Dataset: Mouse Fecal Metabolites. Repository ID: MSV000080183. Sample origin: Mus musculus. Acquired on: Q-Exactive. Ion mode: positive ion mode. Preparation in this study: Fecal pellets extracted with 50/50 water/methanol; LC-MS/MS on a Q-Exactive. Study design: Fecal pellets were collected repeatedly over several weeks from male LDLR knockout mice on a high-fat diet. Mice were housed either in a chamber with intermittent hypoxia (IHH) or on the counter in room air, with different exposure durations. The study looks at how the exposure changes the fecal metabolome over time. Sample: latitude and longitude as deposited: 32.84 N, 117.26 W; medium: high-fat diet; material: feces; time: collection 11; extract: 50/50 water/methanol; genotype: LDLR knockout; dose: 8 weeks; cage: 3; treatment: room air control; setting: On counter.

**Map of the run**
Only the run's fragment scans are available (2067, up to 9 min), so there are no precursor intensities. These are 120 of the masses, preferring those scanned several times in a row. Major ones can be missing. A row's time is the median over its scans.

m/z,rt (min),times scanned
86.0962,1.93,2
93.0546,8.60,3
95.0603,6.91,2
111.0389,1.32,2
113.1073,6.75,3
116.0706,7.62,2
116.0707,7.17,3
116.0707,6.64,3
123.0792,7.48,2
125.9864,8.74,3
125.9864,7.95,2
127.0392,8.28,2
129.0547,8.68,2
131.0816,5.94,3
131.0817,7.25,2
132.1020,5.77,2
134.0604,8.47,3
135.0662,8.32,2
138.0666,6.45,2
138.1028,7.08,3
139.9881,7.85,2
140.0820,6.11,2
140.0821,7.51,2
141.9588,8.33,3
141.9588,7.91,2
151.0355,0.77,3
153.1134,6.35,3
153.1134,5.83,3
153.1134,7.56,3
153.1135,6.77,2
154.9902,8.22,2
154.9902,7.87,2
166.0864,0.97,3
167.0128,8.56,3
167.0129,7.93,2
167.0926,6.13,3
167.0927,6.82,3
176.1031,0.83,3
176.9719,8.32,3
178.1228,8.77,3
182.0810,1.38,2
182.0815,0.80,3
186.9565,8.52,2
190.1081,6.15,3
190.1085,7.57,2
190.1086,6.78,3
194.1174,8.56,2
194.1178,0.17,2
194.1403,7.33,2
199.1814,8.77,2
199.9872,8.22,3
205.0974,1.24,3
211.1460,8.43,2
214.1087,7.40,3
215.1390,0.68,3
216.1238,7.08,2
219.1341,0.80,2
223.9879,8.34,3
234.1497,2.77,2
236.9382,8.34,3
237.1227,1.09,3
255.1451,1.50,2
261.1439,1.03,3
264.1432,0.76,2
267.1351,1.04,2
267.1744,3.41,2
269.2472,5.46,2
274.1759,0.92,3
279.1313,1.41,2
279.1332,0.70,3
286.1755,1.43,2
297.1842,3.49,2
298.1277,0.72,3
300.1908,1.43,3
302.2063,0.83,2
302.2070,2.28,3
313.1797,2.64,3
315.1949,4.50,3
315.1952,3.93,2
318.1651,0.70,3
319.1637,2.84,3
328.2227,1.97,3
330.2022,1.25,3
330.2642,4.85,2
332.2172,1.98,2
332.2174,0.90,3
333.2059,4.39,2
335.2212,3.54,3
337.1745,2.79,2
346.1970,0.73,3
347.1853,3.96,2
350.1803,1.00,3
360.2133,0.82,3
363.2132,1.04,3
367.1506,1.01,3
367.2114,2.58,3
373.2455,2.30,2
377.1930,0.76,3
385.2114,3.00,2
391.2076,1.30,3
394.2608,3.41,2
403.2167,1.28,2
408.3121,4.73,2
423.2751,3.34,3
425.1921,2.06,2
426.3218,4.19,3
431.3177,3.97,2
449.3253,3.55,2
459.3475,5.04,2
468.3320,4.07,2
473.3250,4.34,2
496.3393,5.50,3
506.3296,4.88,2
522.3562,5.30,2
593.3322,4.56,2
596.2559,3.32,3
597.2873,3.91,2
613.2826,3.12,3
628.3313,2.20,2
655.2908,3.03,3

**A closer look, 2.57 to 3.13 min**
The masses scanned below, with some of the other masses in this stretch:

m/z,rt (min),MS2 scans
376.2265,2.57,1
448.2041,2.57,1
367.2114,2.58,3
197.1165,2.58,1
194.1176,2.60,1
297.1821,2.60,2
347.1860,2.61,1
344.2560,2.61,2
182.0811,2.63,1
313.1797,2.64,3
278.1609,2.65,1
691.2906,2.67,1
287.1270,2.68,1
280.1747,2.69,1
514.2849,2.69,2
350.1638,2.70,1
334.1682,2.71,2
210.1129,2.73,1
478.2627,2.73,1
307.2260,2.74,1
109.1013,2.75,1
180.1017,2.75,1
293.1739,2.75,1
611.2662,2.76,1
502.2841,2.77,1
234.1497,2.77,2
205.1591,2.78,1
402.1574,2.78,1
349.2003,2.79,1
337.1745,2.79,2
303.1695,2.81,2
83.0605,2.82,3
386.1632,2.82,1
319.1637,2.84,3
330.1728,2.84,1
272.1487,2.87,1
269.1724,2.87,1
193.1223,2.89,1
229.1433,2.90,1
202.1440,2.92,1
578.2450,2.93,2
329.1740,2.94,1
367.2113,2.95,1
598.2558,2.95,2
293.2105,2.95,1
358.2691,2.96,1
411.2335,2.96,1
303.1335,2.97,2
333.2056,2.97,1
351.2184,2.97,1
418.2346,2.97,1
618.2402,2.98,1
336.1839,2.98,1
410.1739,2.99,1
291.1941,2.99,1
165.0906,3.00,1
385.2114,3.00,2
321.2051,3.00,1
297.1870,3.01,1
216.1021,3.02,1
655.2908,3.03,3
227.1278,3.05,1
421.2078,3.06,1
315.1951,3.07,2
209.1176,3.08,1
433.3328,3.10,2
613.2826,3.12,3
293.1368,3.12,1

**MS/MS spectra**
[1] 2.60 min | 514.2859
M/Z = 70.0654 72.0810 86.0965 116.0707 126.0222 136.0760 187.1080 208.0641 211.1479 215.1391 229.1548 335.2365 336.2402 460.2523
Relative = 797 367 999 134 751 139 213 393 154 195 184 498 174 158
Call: Ion C26H44NO7S+, likely [M+H]+ of C26H43NO7S; structure open. This scan alone may not settle the call. Estimated probability 0.73.
Chance of each structure for C26H43NO7S [M+H]+: 7-oxo-taurodeoxycholate, CC(CCC(=O)NCCS(=O)(=O)O)C1CCC2C3C(=O)CC4CC(O)CCC4(C)C3CC(O)C12C: 0.13 | CC(CCC(=O)NCCS(=O)(=O)O)C1CCC2C3C(=O)C(O)C4CC(O)CCC4(C)C3CCC12C (in silico): 0.03 | other: 0.84
Peak assignments: m/z 460.2523 C26H38NO4S+ (loss of 3 H2O) | m/z 335.2365 C24H31O+ | m/z 211.1479 C16H19+ | m/z 208.0641 C7H14NO4S+ | m/z 136.0760 C8H10NO+ | m/z 126.0222 C2H8NO3S+ | m/z 116.0707 C5H10NO2+ | m/z 86.0965 C5H12N+ | m/z 72.0810 C4H10N+ | m/z 70.0654 C4H8N+

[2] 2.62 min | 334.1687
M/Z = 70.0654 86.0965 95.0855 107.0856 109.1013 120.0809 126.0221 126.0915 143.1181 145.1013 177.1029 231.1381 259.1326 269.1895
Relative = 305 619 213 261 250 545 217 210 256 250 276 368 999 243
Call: Best ion formula, uncertain: C15H28NO5S+. This scan alone may not settle the call. Estimated probability 0.74.
Peak assignments: m/z 231.1381 C15H19O2+ | m/z 145.1013 C11H13+ | m/z 126.0915 C7H12NO+ | m/z 126.0221 C2H8NO3S+ | m/z 120.0809 C8H10N+ | m/z 109.1013 C8H13+ | m/z 107.0856 C8H11+ | m/z 95.0855 C7H11+ | m/z 86.0965 C5H12N+ | m/z 70.0654 C4H8N+

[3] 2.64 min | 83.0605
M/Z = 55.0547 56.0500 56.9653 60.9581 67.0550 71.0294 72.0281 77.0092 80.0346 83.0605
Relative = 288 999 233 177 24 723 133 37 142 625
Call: The ion is C4H7N2+. This scan alone may not settle the call.

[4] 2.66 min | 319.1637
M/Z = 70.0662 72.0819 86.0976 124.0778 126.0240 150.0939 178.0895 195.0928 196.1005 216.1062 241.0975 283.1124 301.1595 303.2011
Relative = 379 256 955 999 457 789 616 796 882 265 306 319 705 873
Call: Small ions: 70.0662 C4H8N+. Formula: undetermined. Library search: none.

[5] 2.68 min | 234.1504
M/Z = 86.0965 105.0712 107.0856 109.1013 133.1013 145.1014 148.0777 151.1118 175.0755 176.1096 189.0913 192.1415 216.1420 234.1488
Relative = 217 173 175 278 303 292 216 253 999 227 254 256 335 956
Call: The ion is C14H20NO2+. This scan alone may not settle the call. Estimated probability 0.92.
Peak assignments: m/z 234.1488 C14H20NO2+ precursor | m/z 189.0913 C12H13O2+ (loss of C2H7N) | m/z 175.0755 C11H11O2+ (loss of C3H9N) | m/z 151.1118 C10H15O+ (loss of C4H5NO) | m/z 145.1014 C11H13+ (loss of C3H7NO2) | m/z 133.1013 C10H13+ (loss of C4H7NO2) | m/z 109.1013 C8H13+ (loss of C6H7NO2) | m/z 107.0856 C8H11+ (loss of C6H9NO2) | m/z 86.0965 C5H12N+ (loss of C9H8O2)

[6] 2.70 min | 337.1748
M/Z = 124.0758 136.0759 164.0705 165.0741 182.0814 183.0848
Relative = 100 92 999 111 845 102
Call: Ion C17H25N2O5+, likely [M+H]+ of C17H24N2O5; structure open. This scan alone may not settle the call. Estimated probability 0.78.
Peak assignments: m/z 182.0814 C9H12NO3+ (loss of C8H13NO2) | m/z 164.0705 C9H10NO2+ (loss of C8H15NO3) | m/z 136.0759 C8H10NO+ | m/z 124.0758 C7H10NO+

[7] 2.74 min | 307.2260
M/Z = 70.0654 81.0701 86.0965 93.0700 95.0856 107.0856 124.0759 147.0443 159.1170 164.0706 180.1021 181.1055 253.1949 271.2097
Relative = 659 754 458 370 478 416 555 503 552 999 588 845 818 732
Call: Precursor loses 3 H2O to 253.1949. Small ions: 159.1170 C12H15+, 107.0856 C8H11+, 95.0856 C7H11+, 93.0700 C7H9+, 86.0965 C5H12N+, 81.0701 C6H9+, 70.0654 C4H8N+. Formula: undetermined. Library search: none.

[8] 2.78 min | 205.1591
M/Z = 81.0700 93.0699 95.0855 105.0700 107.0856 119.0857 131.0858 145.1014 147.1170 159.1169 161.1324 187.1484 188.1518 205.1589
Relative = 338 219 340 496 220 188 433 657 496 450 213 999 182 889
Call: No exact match. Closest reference: 2-[(2R,8S,8aR)-8,8a-dimethyl-2,3,5,6,7,8-hexahydro-1H-naphthalen-2-yl]prop-2-enoic acid, C=C(C(=O)O)C1CC=C2CCCC(C)C2(C)C1 ([M+H-H2O]+ 217.1587), shifted by -12.0000 (-C). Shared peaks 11, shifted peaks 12. That gives C14H21O+. The scaffold is a hypothesis.
Peak assignments: m/z 205.1589 C14H21O+ precursor | m/z 187.1484 C14H19+ (loss of H2O) | m/z 161.1324 C12H17+ (loss of C2H4O) | m/z 159.1169 C12H15+ (loss of C2H6O) | m/z 147.1170 C11H15+ (loss of C3H6O) | m/z 145.1014 C11H13+ (loss of C3H8O) | m/z 131.0858 C10H11+ (loss of C4H10O) | m/z 119.0857 C9H11+ (loss of C5H10O) | m/z 107.0856 C8H11+ (loss of C6H10O) | m/z 105.0700 C8H9+ (loss of C6H12O) | m/z 95.0855 C7H11+ (loss of C7H10O) | m/z 93.0699 C7H9+ (loss of C7H12O) | m/z 81.0700 C6H9+ (loss of C8H12O)

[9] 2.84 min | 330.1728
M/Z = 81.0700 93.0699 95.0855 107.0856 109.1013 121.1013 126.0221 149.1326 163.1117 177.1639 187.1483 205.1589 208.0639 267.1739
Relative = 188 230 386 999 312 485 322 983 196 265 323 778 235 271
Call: Formula only (level 4): C16H27NO4S, [M+H]+.
Peak assignments: m/z 208.0639 C7H14NO4S+ (loss of C9H14) | m/z 205.1589 C14H21O+ (loss of C2H7NO3S) | m/z 187.1483 C14H19+ | m/z 177.1639 C13H21+ (loss of C3H7NO4S) | m/z 163.1117 C11H15O+ (loss of C5H13NO3S) | m/z 149.1326 C11H17+ (loss of C5H11NO4S) | m/z 126.0221 C2H8NO3S+ | m/z 109.1013 C8H13+ | m/z 107.0856 C8H11+ | m/z 95.0855 C7H11+ | m/z 93.0699 C7H9+ | m/z 81.0700 C6H9+

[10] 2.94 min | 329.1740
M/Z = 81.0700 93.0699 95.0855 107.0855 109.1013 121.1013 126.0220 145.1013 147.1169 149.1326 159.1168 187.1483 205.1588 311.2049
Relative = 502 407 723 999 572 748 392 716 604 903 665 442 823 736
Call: Small ions: 159.1168 C12H15+, 149.1326 C11H17+, 147.1169 C11H15+, 145.1013 C11H13+, 109.1013 C8H13+, 107.0855 C8H11+, 95.0855 C7H11+, 93.0699 C7H9+, 81.0700 C6H9+. Formula: undetermined. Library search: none.

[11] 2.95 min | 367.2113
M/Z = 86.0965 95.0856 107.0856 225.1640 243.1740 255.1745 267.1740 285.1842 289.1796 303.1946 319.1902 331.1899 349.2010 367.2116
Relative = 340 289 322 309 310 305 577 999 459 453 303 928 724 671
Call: Precursor loses H2O to 349.2010, 2 H2O to 331.1899, CH2O2 + H2O to 303.1946. Small ions: 107.0856 C8H11+, 95.0856 C7H11+, 86.0965 C5H12N+. Formula: undetermined. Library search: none.

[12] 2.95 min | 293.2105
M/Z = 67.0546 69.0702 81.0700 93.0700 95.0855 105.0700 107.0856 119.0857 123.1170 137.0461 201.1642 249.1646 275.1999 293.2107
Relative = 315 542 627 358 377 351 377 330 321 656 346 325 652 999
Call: Precursor loses H2O to 275.1999. Small ions: 123.1170 C9H15+, 119.0857 C9H11+, 107.0856 C8H11+, 105.0700 C8H9+, 95.0855 C7H11+, 93.0700 C7H9+, 81.0700 C6H9+, 69.0702 C5H9+, 67.0546 C5H7+. Formula: undetermined. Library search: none.

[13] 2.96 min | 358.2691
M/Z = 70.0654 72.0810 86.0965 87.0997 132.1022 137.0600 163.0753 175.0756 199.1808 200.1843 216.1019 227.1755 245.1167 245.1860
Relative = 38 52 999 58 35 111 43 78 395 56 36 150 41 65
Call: Ion C18H36N3O4+, likely [M+H]+ of C18H35N3O4; structure open. Estimated probability 0.94.
Chance of each structure for C18H35N3O4 [M+H]+: Leu-leu-leu, CC(C)CC(N)C(=O)NC(CC(C)C)C(=O)NC(CC(C)C)C(=O)O: 0.15 | Ile-Ile-Ile, CCC(C)C(N)C(=O)NC(C(=O)NC(C(=O)O)C(C)CC)C(C)CC: 0.04 | other: 0.81
Peak assignments: m/z 245.1860 C12H25N2O3+ (loss of C6H11NO) | m/z 227.1755 C12H23N2O2+ (loss of C6H13NO2) | m/z 199.1808 C11H23N2O+ (loss of C7H13NO3) | m/z 175.0756 C11H11O2+ | m/z 163.0753 C10H11O2+ | m/z 137.0600 C8H9O2+ | m/z 86.0965 C5H12N+ | m/z 72.0810 C4H10N+

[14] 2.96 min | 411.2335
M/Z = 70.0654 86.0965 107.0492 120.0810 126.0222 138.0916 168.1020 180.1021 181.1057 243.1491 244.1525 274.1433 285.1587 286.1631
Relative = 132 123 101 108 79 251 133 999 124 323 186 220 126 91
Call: Small ions: 120.0810 C8H10N+, 86.0965 C5H12N+, 70.0654 C4H8N+. Formula: undetermined. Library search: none.

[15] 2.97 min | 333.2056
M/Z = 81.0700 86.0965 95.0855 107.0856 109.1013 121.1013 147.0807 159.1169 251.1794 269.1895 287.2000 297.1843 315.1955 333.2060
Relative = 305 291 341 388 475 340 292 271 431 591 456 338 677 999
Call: Precursor loses H2O to 315.1955, 2 H2O to 297.1843, CH2O2 to 287.2000, CH2O2 + H2O to 269.1895. Small ions: 159.1169 C12H15+, 109.1013 C8H13+, 107.0856 C8H11+, 95.0855 C7H11+, 86.0965 C5H12N+, 81.0700 C6H9+. Formula: undetermined. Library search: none.

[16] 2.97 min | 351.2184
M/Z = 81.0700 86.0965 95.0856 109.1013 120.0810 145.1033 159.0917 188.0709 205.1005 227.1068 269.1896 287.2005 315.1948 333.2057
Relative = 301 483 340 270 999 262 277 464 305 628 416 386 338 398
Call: Small ions: 159.0917 C10H11N2+, 120.0810 C8H10N+, 109.1013 C8H13+, 95.0856 C7H11+, 86.0965 C5H12N+, 81.0700 C6H9+. Formula candidates: C21H27N4O+, score 0.44. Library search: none.

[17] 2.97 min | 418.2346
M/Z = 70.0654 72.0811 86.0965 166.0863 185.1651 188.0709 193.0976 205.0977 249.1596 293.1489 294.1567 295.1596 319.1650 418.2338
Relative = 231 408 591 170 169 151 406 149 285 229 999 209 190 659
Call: Small ions: 86.0965 C5H12N+, 72.0811 C4H10N+, 70.0654 C4H8N+. Formula candidates: C22H32N3O5+, score 0.09. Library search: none.

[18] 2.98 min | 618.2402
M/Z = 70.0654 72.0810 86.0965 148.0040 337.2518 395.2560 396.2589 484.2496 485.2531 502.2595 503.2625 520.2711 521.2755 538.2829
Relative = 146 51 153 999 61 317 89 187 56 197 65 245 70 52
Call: [M+Na]+ of C26H45NO10S2; a weak lead is 3-Sulfocholyltaurine, CC(CCC(=O)NCCS(=O)(=O)O)C1CCC2C3C(O)CC4CC(OS(=O)(=O)O)CCC4(C)C3CC(O)C12C or something close to it. Estimated probability 0.51. Likely class: Steroids and steroid derivatives.
Chance of each structure for C26H45NO10S2 [M+Na]+: 3-Sulfocholyltaurine, CC(CCC(=O)NCCS(=O)(=O)O)C1CCC2C3C(O)CC4CC(OS(=O)(=O)O)CCC4(C)C3CC(O)C12C: 0.14 | CC(CCC(=O)NCCS(=O)(=O)O)C1CCC2C3C(OS(=O)(=O)O)CC4CC(O)CCC4(C)C3CC(O)C12C: 0.04 | other: 0.82
Peak assignments: m/z 538.2829 C26H45NNaO7S+ (loss of SO3) | m/z 520.2711 C26H43NNaO6S+ (loss of H2O4S) | m/z 86.0965 C5H12N+ | m/z 72.0810 C4H10N+ | m/z 70.0654 C4H8N+

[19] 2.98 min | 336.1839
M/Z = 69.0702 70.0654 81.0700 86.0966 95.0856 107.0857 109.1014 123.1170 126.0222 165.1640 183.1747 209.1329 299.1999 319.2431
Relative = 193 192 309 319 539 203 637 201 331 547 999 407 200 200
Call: Small ions: 165.1640 C12H21+, 123.1170 C9H15+, 109.1014 C8H13+, 107.0857 C8H11+, 95.0856 C7H11+, 86.0966 C5H12N+, 81.0700 C6H9+, 70.0654 C4H8N+, 69.0702 C5H9+. Formula candidates: C15H30NO5S+, score 0.14; C18H27ClN3O+, score 0.13. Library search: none.

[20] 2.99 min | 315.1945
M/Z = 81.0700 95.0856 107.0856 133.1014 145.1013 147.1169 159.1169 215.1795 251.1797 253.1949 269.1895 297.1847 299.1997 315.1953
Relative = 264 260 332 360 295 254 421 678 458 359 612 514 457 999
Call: Precursor loses H2O to 297.1847, CH2O2 to 269.1895, CH2O2 + H2O to 251.1797. Small ions: 159.1169 C12H15+, 147.1169 C11H15+, 145.1013 C11H13+, 133.1014 C10H13+, 107.0856 C8H11+, 95.0856 C7H11+, 81.0700 C6H9+. Formula: undetermined. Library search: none.

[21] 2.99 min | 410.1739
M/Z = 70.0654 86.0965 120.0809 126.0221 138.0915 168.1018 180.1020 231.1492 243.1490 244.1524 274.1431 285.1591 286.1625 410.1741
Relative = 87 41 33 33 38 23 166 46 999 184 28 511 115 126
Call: Best ion formula, uncertain: C19H28N3O5S+. Estimated probability 0.58.
Peak assignments: m/z 410.1741 C19H28N3O5S+ precursor | m/z 285.1591 C17H21N2O2+ (loss of C2H7NO3S) | m/z 243.1490 C15H19N2O+ (loss of C4H9NO4S) | m/z 231.1492 C14H19N2O+ (loss of C5H9NO4S) | m/z 180.1020 C10H14NO2+ | m/z 86.0965 C5H12N+ | m/z 70.0654 C4H8N+

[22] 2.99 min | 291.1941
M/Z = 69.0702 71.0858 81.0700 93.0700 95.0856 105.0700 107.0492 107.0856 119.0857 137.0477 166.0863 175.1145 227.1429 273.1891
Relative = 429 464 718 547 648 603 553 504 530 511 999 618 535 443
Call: Small ions: 119.0857 C9H11+, 107.0856 C8H11+, 105.0700 C8H9+, 95.0856 C7H11+, 93.0700 C7H9+, 81.0700 C6H9+, 71.0858 C5H11+, 69.0702 C5H9+. Formula: undetermined. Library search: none.

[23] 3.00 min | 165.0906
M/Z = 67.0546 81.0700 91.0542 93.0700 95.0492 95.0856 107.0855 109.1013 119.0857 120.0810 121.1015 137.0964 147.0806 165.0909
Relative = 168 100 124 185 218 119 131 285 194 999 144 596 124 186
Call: Precursor loses H2O to 147.0806, CO to 137.0964, CH2O2 to 119.0857. Small ions: 120.0810 C8H10N+, 119.0857 C9H11+, 109.1013 C8H13+, 107.0855 C8H11+, 95.0856 C7H11+, 93.0700 C7H9+, 91.0542 C7H7+, 81.0700 C6H9+, 67.0546 C5H7+. Formula: undetermined. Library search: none.

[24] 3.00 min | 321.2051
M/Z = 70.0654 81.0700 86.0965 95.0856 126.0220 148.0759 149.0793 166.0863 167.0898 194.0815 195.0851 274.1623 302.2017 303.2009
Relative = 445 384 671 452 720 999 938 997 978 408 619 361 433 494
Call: Small ions: 95.0856 C7H11+, 86.0965 C5H12N+, 81.0700 C6H9+, 70.0654 C4H8N+. Formula: undetermined. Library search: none.

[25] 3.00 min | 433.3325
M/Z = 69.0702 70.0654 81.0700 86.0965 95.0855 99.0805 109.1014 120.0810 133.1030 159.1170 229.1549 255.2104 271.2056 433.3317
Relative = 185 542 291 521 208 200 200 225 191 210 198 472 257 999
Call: Small ions: 159.1170 C12H15+, 120.0810 C8H10N+, 109.1014 C8H13+, 95.0855 C7H11+, 86.0965 C5H12N+, 81.0700 C6H9+, 70.0654 C4H8N+, 69.0702 C5H9+. Formula: undetermined. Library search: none.

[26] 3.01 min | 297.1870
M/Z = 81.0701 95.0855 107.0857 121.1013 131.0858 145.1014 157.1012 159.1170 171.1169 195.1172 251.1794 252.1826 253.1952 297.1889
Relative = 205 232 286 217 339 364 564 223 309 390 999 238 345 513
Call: Small ions: 171.1169 C13H15+, 159.1170 C12H15+, 157.1012 C12H13+, 145.1014 C11H13+, 131.0858 C10H11+, 107.0857 C8H11+, 95.0855 C7H11+, 81.0701 C6H9+. Formula: undetermined. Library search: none.

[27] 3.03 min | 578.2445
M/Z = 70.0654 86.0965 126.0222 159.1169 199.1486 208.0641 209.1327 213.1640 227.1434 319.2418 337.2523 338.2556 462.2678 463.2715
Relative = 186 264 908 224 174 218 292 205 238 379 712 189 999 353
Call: [M+H-H2O]+ of C26H45NO10S2; a weak lead is 3-Sulfocholyltaurine, CC(CCC(=O)NCCS(=O)(=O)O)C1CCC2C3C(O)CC4CC(OS(=O)(=O)O)CCC4(C)C3CC(O)C12C or something close to it. Estimated probability 0.52. Likely class: Steroids and steroid derivatives.
Chance of each structure: 3-Sulfocholyltaurine, CC(CCC(=O)NCCS(=O)(=O)O)C1CCC2C3C(O)CC4CC(OS(=O)(=O)O)CCC4(C)C3CC(O)C12C as [M+H-H2O]+: 0.20 | CC(CCC(=O)NCCS(=O)(=O)O)C1CCC2C3C(OS(=O)(=O)O)CC4CC(O)CCC4(C)C3CC(O)C12C as [M+H-H2O]+: 0.07 | CC(CCC(=O)NCCS(=O)(=O)O)C1CCC2C3C(O)C=C4CC(OS(=O)(=O)O)CCC4(C)C3CCC12C as [M+H]+: 0.06 | other: 0.67
Peak assignments: m/z 462.2678 C22H40NO9+ (loss of C4H4S2) | m/z 337.2523 C24H33O+ | m/z 319.2418 C24H31+ | m/z 227.1434 C16H19O+ | m/z 213.1640 C16H21+ | m/z 209.1327 C16H17+ | m/z 208.0641 C7H14NO4S+ | m/z 199.1486 C15H19+ | m/z 159.1169 C12H15+ | m/z 126.0222 C2H8NO3S+ | m/z 86.0965 C5H12N+ | m/z 70.0654 C4H8N+

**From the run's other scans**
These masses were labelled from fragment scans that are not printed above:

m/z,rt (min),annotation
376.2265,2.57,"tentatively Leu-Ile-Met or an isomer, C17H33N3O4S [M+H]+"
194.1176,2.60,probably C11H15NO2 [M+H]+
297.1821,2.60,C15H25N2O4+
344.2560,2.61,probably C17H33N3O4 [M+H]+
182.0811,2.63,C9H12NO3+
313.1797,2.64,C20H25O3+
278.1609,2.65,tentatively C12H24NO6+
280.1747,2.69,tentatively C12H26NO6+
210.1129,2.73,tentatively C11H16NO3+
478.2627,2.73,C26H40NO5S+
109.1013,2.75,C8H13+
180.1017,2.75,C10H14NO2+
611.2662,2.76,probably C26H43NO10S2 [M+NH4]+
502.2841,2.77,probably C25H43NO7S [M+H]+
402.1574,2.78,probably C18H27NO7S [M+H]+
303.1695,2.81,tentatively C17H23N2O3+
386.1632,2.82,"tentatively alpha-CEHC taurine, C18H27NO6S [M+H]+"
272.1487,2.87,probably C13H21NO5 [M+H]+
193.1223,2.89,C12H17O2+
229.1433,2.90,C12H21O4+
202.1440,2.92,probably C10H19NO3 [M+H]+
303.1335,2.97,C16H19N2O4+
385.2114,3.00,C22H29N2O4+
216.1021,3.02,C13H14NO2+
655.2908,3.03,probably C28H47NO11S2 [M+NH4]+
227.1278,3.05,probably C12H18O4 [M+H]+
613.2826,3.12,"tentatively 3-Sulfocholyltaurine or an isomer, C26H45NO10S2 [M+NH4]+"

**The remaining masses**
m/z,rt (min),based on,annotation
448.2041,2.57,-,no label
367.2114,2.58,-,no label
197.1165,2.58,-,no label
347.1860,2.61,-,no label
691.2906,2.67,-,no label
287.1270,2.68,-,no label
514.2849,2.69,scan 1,probably C26H43NO7S [M+H]+
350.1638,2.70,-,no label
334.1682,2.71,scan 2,tentatively C15H28NO5S+
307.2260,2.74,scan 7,no label
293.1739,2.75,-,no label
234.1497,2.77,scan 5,probably C14H20NO2+
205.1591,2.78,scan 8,C14H21O+
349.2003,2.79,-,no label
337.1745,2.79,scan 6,probably C17H24N2O5 [M+H]+
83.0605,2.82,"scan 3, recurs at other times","probably C4H7N2+ (perhaps background, or a peak's tail)"
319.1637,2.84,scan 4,no label
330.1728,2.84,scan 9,probably C16H27NO4S [M+H]+
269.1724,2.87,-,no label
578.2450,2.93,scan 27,"tentatively 3-Sulfocholyltaurine or an isomer, C26H45NO10S2 [M+H-H2O]+"
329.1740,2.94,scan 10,no label
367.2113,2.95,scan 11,no label
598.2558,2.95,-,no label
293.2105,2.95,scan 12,no label
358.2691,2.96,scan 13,probably C18H35N3O4 [M+H]+
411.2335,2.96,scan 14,no label
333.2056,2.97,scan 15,no label
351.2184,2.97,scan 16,no label
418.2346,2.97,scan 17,no label
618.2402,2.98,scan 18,"tentatively 3-Sulfocholyltaurine or an isomer, C26H45NO10S2 [M+Na]+"
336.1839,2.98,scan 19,no label
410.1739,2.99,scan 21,tentatively C19H28N3O5S+
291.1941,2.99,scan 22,no label
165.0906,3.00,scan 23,no label
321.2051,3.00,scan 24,no label
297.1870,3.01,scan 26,no label
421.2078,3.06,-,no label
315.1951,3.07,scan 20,no label
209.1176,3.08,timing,probably [M+H-H2O]+ of the molecule that gives 227.1278 (C12H18O4)
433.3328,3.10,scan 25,no label
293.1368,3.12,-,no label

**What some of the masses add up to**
- At 3.05 min, 2 masses probably come from one molecule, C12H18O4: 227.1278 [M+H]+ and 209.1176 [M+H-H2O]+.